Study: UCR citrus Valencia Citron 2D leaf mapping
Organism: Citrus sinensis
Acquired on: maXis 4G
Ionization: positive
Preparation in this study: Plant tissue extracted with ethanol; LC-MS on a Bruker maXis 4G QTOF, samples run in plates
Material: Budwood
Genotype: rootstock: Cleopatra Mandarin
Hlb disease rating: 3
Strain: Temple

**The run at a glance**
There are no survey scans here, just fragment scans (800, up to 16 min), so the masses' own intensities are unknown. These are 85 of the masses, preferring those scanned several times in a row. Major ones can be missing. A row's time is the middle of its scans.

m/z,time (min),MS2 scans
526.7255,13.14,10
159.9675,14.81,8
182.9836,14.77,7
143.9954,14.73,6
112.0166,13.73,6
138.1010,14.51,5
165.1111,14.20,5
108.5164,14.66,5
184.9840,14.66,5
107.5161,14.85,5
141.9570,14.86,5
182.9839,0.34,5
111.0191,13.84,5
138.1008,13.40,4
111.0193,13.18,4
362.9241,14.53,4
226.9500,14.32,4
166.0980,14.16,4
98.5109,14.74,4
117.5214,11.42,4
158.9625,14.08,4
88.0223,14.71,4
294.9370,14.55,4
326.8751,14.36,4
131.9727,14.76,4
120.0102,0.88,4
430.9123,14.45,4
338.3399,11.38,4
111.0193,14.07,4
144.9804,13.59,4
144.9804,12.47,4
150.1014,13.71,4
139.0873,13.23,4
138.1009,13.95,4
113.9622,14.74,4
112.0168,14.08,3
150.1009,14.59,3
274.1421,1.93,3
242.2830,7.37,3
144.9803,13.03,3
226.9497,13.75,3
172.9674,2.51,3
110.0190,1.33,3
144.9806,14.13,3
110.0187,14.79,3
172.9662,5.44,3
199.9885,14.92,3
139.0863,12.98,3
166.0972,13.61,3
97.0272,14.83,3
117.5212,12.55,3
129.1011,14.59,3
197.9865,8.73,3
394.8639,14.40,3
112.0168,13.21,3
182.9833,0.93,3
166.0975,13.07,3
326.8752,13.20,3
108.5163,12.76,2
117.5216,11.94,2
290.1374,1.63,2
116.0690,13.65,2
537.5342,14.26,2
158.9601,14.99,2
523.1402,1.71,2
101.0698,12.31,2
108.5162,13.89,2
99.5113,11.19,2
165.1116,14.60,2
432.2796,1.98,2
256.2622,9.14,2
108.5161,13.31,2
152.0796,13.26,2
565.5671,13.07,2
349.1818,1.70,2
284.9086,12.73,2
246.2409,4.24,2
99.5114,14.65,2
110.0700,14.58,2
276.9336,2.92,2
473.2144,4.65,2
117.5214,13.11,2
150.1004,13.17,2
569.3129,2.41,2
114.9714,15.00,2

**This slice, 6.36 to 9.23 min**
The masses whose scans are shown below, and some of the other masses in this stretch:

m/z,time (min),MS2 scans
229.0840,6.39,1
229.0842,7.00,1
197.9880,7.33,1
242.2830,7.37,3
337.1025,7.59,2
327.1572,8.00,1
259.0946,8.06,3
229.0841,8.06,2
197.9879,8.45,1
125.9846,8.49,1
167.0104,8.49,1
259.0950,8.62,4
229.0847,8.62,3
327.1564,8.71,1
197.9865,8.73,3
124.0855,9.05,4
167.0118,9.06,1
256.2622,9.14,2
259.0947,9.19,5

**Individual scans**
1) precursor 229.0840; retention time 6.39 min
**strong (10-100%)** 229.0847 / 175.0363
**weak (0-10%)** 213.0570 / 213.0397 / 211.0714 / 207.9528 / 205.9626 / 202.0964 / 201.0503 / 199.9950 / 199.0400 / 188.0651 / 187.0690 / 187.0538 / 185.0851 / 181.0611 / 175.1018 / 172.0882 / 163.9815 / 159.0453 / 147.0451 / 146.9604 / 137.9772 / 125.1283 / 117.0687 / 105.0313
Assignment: Composition C14H13O3+; not identified further. This scan alone may not settle the call.

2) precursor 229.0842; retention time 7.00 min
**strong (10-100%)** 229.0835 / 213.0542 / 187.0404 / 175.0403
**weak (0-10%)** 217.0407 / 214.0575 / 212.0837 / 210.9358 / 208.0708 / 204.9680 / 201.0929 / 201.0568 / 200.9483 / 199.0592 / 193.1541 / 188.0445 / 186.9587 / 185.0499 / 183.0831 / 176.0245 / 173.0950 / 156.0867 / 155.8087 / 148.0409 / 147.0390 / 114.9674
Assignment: Composition C14H13O3+; not identified further. This scan alone may not settle the call.

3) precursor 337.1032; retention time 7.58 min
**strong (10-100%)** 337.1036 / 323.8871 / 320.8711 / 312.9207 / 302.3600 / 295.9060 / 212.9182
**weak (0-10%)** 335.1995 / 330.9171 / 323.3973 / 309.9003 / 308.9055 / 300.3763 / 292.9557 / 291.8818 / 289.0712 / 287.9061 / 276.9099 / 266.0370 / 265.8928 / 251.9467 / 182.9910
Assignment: Tentative composition C18H18NaO5+. Another ion of the same compound would help confirm this.

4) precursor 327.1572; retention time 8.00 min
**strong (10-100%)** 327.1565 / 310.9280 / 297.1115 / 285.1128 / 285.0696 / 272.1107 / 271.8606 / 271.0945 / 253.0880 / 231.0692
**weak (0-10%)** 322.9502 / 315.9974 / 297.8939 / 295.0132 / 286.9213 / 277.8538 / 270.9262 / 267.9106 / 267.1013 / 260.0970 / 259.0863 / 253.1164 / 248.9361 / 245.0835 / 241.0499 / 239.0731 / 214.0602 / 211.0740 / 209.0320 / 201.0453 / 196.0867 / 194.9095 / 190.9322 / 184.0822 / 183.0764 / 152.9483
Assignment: Composition C20H23O4+; not identified further. This scan alone may not settle the call.

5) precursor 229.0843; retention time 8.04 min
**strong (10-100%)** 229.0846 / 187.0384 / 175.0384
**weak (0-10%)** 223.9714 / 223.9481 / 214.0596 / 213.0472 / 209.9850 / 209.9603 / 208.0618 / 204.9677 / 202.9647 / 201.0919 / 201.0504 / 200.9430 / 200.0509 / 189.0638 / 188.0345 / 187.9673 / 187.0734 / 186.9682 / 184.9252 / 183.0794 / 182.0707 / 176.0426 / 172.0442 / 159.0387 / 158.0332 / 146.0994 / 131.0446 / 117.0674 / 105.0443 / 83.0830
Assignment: Tentative composition C14H13O3+.

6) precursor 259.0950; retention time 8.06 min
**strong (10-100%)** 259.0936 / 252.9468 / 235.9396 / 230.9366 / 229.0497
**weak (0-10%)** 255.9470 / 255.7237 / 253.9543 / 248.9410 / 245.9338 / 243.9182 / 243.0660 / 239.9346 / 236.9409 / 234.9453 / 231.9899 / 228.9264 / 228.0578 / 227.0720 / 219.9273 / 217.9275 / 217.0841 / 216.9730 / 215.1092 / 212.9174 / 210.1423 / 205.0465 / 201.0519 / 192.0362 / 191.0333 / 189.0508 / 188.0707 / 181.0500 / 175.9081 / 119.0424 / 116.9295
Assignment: Tentative composition C15H15O4+. This scan alone may not settle the call.

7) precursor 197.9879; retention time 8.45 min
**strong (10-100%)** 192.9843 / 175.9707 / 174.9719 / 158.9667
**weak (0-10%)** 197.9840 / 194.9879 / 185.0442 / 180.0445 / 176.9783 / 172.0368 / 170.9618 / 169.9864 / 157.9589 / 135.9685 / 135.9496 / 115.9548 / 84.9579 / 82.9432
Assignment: Likely inorganic or metal-containing ion. This scan alone may not settle the call.

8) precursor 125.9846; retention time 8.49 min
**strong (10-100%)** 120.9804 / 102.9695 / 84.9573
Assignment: Reads as calcium adduct ion (CaC3H4NO2+).

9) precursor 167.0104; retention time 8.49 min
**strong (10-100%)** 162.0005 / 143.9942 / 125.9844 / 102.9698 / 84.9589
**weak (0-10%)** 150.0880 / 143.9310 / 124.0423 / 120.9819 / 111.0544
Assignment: Likely inorganic or metal-containing ion.

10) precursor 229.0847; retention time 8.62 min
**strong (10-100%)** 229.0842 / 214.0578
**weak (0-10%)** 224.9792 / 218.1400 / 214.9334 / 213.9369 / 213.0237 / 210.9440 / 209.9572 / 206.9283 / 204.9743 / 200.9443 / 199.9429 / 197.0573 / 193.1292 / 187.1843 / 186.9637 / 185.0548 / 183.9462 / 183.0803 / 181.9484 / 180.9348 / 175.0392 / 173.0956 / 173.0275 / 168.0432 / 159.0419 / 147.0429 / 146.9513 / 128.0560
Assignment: Composition C14H13O3+; not identified further. This scan alone may not settle the call.

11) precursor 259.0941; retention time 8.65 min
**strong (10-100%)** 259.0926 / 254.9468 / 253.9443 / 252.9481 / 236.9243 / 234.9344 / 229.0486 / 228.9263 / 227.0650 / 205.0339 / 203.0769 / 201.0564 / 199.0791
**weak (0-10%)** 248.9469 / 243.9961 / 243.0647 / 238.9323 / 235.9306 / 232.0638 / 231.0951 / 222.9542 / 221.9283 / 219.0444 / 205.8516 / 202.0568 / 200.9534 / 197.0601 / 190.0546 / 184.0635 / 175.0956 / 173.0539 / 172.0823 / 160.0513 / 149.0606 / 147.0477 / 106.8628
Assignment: Neutral losses: C2H5NO2 to 184.0635.

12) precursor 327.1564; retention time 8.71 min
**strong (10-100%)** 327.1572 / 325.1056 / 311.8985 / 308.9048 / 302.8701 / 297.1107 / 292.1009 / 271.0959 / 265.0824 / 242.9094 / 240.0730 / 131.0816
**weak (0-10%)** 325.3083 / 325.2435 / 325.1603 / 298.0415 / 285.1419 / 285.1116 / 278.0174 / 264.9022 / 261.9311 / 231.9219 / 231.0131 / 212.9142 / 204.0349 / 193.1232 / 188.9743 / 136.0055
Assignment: Tentative composition C20H23O4+. This scan alone may not settle the call.

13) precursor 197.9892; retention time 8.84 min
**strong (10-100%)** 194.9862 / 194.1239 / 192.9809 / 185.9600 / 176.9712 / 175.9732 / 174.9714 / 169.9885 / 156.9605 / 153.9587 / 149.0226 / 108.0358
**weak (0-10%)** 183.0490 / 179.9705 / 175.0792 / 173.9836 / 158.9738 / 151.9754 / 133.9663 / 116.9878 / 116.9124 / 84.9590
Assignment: Likely inorganic or metal-containing ion. This scan alone may not settle the call.

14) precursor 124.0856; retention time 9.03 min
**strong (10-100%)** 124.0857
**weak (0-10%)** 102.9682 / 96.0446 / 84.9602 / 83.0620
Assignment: Tentative composition C6H10N3+. This scan alone may not settle the call.

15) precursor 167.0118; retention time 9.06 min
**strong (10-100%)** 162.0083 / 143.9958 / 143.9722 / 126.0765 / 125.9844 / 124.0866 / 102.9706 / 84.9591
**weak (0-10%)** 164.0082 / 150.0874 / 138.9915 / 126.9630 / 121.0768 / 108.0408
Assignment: Likely inorganic or metal-containing ion.

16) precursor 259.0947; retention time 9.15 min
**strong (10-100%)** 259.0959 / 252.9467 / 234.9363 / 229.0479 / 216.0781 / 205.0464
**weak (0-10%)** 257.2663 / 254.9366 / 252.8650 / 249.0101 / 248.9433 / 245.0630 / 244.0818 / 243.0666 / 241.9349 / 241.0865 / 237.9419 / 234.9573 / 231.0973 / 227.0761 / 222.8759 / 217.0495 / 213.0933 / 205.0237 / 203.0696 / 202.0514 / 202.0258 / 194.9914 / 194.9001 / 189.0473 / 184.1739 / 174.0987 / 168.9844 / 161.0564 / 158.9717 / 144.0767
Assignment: Composition C15H15O4+; not identified further. This scan alone may not settle the call.

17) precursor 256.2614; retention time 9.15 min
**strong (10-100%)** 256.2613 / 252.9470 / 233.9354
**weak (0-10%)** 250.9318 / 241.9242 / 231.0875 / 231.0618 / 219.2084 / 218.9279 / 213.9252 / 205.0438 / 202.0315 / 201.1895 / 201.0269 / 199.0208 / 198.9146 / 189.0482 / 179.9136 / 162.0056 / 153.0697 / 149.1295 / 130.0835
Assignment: Tentative composition C16H34NO+. This scan alone may not settle the call.

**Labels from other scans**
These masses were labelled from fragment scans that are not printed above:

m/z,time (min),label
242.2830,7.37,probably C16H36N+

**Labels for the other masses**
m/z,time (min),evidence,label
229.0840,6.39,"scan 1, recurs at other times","probably C14H13O3+ (perhaps background, or a peak's tail)"
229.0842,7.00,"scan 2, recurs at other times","probably C14H13O3+ (perhaps background, or a peak's tail)"
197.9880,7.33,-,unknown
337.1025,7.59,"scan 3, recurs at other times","tentatively C18H18NaO5+ (perhaps background, or a peak's tail)"
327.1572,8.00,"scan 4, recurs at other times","probably C20H23O4+ (perhaps background, or a peak's tail)"
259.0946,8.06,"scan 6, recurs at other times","tentatively C15H15O4+ (perhaps background, or a peak's tail)"
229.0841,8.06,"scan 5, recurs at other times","tentatively C14H13O3+ (perhaps background, or a peak's tail)"
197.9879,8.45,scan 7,probably an inorganic or metal-containing ion
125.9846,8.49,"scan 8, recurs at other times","probably a calcium adduct ion (perhaps background, or a peak's tail)"
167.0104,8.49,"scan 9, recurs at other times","probably an inorganic or metal-containing ion (perhaps background, or a peak's tail)"
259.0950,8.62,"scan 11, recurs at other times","unknown (perhaps background, or a peak's tail)"
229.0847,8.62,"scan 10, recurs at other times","probably C14H13O3+ (perhaps background, or a peak's tail)"
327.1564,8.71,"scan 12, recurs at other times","tentatively C20H23O4+ (perhaps background, or a peak's tail)"
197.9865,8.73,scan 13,probably an inorganic or metal-containing ion
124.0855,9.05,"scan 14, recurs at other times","tentatively C6H10N3+ (perhaps background, or a peak's tail)"
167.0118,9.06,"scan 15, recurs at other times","probably an inorganic or metal-containing ion (perhaps background, or a peak's tail)"
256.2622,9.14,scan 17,tentatively C16H34NO+
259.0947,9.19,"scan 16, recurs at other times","probably C15H15O4+ (perhaps background, or a peak's tail)"